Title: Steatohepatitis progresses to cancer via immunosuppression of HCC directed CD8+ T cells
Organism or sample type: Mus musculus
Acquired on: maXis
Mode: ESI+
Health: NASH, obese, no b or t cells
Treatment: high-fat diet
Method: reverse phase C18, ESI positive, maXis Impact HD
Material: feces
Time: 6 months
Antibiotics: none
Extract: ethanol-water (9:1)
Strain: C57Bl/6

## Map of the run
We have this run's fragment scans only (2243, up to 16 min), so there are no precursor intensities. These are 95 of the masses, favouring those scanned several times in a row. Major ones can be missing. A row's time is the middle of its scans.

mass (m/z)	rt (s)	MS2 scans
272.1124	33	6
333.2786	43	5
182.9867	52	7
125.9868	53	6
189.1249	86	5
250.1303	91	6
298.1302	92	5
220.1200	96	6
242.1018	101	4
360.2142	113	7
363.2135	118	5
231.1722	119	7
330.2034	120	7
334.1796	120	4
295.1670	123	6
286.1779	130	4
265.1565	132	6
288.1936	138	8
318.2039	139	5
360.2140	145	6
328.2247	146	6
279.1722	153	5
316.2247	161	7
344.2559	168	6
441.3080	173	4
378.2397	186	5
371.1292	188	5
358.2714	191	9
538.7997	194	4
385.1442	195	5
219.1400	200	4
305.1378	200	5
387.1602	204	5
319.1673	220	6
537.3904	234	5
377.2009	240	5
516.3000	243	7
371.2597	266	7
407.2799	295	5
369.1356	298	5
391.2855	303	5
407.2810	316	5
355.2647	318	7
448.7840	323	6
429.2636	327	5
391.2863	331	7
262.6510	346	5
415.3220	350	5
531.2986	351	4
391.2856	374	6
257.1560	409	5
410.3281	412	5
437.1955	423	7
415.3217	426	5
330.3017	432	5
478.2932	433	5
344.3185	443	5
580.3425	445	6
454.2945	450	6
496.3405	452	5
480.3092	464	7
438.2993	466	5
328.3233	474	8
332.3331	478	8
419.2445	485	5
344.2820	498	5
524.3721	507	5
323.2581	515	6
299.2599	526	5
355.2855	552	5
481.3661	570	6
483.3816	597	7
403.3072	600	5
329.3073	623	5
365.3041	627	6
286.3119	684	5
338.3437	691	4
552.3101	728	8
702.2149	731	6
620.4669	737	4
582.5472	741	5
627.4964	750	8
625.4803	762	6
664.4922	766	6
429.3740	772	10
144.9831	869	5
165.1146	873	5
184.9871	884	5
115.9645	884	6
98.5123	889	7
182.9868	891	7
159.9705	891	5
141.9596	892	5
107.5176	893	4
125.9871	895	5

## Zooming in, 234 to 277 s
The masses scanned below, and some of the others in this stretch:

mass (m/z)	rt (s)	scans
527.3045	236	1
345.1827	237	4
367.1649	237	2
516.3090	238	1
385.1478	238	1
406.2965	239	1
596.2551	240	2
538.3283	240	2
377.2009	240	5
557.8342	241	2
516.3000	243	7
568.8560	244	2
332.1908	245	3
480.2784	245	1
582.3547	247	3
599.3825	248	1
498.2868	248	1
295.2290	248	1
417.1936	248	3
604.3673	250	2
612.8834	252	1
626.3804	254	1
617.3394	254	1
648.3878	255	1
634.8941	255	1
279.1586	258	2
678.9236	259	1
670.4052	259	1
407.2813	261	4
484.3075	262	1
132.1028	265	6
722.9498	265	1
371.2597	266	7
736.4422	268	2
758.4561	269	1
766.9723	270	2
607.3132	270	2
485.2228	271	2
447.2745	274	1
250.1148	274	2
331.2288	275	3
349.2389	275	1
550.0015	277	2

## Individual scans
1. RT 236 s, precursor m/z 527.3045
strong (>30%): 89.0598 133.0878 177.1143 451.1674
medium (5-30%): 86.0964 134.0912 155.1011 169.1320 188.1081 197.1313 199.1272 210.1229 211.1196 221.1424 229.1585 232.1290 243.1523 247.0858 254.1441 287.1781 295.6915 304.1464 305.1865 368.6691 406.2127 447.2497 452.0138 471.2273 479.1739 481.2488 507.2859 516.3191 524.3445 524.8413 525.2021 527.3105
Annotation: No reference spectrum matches. No confident formula. By mass alone: 89.0598 C4H9O2+, 86.0964 C5H12N+. Possible markers: 89.0598 (polyethylene glycol unit).

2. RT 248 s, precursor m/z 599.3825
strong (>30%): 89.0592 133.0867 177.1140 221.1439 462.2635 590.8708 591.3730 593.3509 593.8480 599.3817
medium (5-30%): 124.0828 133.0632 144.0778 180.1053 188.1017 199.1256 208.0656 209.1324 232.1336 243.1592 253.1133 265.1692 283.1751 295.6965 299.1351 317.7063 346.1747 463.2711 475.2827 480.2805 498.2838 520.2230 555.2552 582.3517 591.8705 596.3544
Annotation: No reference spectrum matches. No confident formula. Precursor loses NH3 to 582.3517. By mass alone: 89.0592 C4H9O2+. Possible markers: 89.0592 (polyethylene glycol unit).

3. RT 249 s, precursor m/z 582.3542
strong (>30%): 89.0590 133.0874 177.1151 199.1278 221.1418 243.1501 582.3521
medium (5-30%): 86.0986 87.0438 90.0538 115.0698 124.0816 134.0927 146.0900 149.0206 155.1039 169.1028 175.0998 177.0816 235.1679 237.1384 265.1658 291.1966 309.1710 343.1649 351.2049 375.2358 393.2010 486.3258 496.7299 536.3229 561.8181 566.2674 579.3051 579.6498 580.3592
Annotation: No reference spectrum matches. No confident formula. By mass alone: 90.0538 C3H8NO2+, 89.0590 C4H9O2+, 87.0438 C4H7O2+. Possible markers: 89.0590 (polyethylene glycol unit).

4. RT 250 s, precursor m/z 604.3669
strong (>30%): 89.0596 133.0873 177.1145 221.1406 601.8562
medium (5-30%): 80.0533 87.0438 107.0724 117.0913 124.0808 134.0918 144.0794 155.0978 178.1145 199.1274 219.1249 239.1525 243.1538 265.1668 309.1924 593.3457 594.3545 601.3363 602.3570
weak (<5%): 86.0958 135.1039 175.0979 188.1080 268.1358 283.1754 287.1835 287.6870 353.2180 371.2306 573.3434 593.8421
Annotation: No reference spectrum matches. No confident formula. By mass alone: 89.0596 C4H9O2+, 87.0438 C4H7O2+. Possible markers: 89.0596 (polyethylene glycol unit).

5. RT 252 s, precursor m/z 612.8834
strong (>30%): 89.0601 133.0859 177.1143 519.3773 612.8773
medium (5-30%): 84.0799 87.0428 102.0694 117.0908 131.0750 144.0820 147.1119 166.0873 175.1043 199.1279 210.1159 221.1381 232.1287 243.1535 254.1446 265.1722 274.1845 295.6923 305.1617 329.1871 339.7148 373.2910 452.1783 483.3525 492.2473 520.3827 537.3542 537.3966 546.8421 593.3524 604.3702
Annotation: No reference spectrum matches. No confident formula. By mass alone: 89.0601 C4H9O2+, 87.0428 C4H7O2+, 84.0799 C5H10N+. Possible markers: 89.0601 (polyethylene glycol unit).

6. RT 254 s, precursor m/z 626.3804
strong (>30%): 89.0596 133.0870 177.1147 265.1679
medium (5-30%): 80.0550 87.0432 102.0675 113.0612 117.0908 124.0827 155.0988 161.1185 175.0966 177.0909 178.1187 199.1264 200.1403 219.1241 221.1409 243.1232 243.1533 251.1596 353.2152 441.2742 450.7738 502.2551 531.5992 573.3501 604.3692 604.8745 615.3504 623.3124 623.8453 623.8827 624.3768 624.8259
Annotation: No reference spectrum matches. Candidate ion formulas, none certain: C33H57NO8P+, score 0.20. By mass alone: 113.0612 C6H9O2+, 89.0596 C4H9O2+, 87.0432 C4H7O2+. Possible markers: 89.0596 (polyethylene glycol unit).

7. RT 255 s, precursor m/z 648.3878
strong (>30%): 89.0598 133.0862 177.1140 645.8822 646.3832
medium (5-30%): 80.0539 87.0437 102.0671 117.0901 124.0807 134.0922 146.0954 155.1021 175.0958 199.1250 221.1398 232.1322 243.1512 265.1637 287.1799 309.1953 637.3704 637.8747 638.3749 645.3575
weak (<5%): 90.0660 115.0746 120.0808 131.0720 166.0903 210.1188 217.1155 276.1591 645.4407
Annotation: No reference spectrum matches. No confident formula. By mass alone: 89.0598 C4H9O2+, 87.0437 C4H7O2+. Possible markers: 89.0598 (polyethylene glycol unit).

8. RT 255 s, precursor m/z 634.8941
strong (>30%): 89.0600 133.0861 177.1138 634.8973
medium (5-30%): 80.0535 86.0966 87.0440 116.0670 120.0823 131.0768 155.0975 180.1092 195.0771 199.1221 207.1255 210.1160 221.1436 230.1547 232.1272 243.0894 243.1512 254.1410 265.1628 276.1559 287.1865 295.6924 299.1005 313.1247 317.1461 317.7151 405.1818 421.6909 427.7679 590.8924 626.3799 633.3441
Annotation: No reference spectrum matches. No confident formula. By mass alone: 89.0600 C4H9O2+, 87.0440 C4H7O2+, 86.0966 C5H12N+. Possible markers: 89.0600 (polyethylene glycol unit), 86.0966 (leucine or isoleucine immonium).

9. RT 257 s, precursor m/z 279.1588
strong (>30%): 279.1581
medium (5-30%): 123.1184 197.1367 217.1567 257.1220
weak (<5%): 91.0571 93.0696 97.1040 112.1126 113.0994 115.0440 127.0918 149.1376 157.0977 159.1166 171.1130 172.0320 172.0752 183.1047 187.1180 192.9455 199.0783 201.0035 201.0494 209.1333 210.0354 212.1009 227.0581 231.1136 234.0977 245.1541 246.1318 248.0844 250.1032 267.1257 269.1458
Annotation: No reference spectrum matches. No confident formula. By mass alone: 123.1184 C9H15+, 112.1126 C7H14N+.

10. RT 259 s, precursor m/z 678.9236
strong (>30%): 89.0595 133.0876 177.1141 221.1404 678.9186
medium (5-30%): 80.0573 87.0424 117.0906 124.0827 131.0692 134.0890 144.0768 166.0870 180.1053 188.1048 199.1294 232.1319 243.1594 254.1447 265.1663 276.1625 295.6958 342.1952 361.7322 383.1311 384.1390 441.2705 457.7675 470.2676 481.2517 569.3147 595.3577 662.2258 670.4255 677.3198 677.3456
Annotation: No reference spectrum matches. No confident formula. By mass alone: 89.0595 C4H9O2+, 87.0424 C4H7O2+. Possible markers: 89.0595 (polyethylene glycol unit).

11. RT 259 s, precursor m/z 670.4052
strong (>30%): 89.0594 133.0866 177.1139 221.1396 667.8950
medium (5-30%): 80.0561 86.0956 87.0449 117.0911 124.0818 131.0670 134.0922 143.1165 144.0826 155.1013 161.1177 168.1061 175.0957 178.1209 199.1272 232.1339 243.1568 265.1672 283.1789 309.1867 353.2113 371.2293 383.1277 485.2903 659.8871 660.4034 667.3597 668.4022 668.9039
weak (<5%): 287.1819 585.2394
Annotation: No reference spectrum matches. No confident formula. By mass alone: 89.0594 C4H9O2+, 87.0449 C4H7O2+, 86.0956 C5H12N+. Possible markers: 89.0594 (polyethylene glycol unit).

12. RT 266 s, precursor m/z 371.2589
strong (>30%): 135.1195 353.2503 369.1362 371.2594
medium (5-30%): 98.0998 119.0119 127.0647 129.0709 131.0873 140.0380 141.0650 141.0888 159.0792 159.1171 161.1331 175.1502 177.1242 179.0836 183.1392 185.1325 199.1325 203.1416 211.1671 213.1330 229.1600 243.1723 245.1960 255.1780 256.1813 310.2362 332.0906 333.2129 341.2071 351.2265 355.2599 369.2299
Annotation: Best ion formula, uncertain: C24H35O3+.

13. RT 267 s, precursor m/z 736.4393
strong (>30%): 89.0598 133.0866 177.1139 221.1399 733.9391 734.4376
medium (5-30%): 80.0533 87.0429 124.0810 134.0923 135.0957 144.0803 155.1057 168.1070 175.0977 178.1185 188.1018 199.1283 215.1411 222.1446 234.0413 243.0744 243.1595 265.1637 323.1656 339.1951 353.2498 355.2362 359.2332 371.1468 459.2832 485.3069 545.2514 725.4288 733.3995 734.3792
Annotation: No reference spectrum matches. No confident formula. By mass alone: 89.0598 C4H9O2+, 87.0429 C4H7O2+. Possible markers: 89.0598 (polyethylene glycol unit).

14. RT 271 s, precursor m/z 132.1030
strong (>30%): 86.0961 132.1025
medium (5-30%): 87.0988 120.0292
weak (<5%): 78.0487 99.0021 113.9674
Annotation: C6H14NO2+; most likely C6H13NO2 as [M+H]+. No structure assigned. This scan alone may not settle the call.
Candidates for C6H13NO2 [M+H]+, with the chance of each: Leucine, CC(C)CC(N)C(=O)O (0.25); something else (0.75)
Peak formulas, by exact mass: 132.1025: C6H14NO2+ precursor; 86.0961: C5H12N+

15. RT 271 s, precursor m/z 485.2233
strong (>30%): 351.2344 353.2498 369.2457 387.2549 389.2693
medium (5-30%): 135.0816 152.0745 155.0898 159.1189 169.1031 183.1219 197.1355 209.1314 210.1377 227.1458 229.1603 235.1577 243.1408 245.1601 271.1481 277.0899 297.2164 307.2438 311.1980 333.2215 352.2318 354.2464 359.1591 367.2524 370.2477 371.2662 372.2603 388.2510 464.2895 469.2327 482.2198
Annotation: Ion formula C24H37O8S+; adduct and structure open. Likely class: Steroids and steroid derivatives. This scan alone may not settle the call.
Peak formulas, by exact mass: 389.2693: C24H37O4+; 387.2549: C24H35O4+; 369.2457: C21H37O3S+; 353.2498: C21H37O2S+; 333.2215: C21H33OS+; 311.1980: C21H27O2+; 271.1481: C21H19+; 243.1408: C13H23O2S+; 227.1458: C13H23OS+; 209.1314: C16H17+; 197.1355: C12H21S+; 183.1219: C11H19S+; 169.1031: C10H17S+; 159.1189: C9H19S+; 155.0898: C9H15S+; 135.0816: C9H11O+

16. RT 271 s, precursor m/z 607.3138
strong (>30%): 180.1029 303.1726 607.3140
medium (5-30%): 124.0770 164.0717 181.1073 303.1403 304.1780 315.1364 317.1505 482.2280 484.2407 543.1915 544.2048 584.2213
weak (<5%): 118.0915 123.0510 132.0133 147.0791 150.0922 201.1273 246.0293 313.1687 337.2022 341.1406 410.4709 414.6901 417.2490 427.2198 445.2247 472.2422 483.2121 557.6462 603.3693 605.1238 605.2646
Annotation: C33H43N4O7+; most likely C33H42N4O7 as [M+H]+. No structure assigned. Likely class: Tetrapyrroles and derivatives.
Peak formulas, by exact mass: 607.3140: C33H43N4O7+ precursor; 484.2407: C26H34N3O6+; 303.1403: C21H19O2+; 180.1029: C10H14NO2+; 164.0717: C9H10NO2+; 124.0770: C7H10NO+

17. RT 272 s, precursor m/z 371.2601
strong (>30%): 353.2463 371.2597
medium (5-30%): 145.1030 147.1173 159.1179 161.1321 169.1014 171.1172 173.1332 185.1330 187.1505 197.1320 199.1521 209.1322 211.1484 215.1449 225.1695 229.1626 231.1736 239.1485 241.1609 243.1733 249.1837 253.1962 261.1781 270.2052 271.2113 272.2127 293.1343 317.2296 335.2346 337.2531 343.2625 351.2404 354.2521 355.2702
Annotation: Best ion formula, uncertain: C24H35O3+.
Peak formulas, by exact mass: 371.2597: C24H35O3+ precursor; 353.2463: C24H33O2+; 343.2625: C23H35O2+; 335.2346: C24H31O+; 317.2296: C24H29+; 253.1962: C19H25+; 249.1837: C16H25O2+; 243.1733: C17H23O+; 241.1609: C17H21O+; 231.1736: C16H23O+; 215.1449: C15H19O+; 211.1484: C16H19+; 209.1322: C16H17+; 197.1320: C15H17+; 185.1330: C14H17+; 173.1332: C13H17+; 171.1172: C13H15+; 169.1014: C13H13+; 161.1321: C12H17+; 159.1179: C12H15+; 147.1173: C11H15+

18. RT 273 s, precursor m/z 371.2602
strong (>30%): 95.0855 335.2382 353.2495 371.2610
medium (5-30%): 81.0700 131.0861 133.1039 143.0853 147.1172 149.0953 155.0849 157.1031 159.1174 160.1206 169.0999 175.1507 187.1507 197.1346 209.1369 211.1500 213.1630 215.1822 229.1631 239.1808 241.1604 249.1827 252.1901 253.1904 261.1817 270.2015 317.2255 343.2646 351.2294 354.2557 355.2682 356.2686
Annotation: Best ion formula, uncertain: C24H35O3+.
Peak formulas, by exact mass: 371.2610: C24H35O3+ precursor; 353.2495: C24H33O2+; 343.2646: C23H35O2+; 335.2382: C24H31O+; 317.2255: C24H29+; 249.1827: C16H25O2+; 241.1604: C17H21O+; 239.1808: C18H23+; 213.1630: C16H21+; 211.1500: C16H19+; 169.0999: C13H13+; 159.1174: C12H15+; 155.0849: C12H11+; 149.0953: C10H13O+; 147.1172: C11H15+; 143.0853: C11H11+; 131.0861: C10H11+; 95.0855: C7H11+; 81.0700: C6H9+

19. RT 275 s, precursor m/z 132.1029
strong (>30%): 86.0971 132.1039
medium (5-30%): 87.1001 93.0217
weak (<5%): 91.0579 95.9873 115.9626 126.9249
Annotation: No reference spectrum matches. Candidate ion formulas, none certain: C6H14NO2+, score 0.29. Precursor loses CH2O2 to 86.0971. By mass alone: 86.0971 C5H12N+. Possible markers: 86.0971 (leucine or isoleucine immonium).

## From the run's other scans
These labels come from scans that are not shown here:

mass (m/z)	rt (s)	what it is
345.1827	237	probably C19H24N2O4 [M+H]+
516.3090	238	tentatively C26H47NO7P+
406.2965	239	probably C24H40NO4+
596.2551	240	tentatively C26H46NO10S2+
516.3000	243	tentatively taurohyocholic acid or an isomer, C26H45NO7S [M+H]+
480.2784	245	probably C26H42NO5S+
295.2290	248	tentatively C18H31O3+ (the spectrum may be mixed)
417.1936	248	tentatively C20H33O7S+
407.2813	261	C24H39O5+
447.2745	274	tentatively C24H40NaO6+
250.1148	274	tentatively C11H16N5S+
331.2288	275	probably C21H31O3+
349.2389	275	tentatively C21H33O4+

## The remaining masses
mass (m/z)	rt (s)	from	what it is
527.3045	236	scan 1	unassigned
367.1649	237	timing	probably [M+Na]+ of the molecule that gives 345.1827 (C19H24N2O4)
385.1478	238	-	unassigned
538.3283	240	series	probably a PEG-type polymer or detergent, one of a series 44.026 Da apart in neutral mass
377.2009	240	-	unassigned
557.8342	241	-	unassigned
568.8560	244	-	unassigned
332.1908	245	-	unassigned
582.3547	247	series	probably a PEG-type polymer or detergent, one of a series 44.026 Da apart in neutral mass
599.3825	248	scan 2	unassigned
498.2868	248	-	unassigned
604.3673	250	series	probably a PEG-type polymer or detergent, one of a series 44.026 Da apart in neutral mass
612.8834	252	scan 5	unassigned
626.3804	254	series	probably a PEG-type polymer or detergent, one of a series 44.026 Da apart in neutral mass
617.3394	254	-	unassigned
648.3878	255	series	probably a PEG-type polymer or detergent, one of a series 44.026 Da apart in neutral mass
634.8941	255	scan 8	unassigned
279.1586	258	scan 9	unassigned
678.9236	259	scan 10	unassigned
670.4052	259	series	probably a PEG-type polymer or detergent, one of a series 44.026 Da apart in neutral mass
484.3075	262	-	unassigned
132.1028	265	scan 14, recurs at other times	probably C6H13NO2 [M+H]+ (perhaps background, or a peak's tail)
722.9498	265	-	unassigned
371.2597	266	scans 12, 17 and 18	tentatively C24H35O3+
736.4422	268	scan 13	unassigned
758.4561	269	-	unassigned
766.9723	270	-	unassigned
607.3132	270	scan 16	probably C33H42N4O7 [M+H]+
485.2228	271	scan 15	probably C24H37O8S+
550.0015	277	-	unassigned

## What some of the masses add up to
- At 237 s, 2 masses probably come from one molecule, C19H24N2O4: 345.1827 [M+H]+ and 367.1649 [M+Na]+.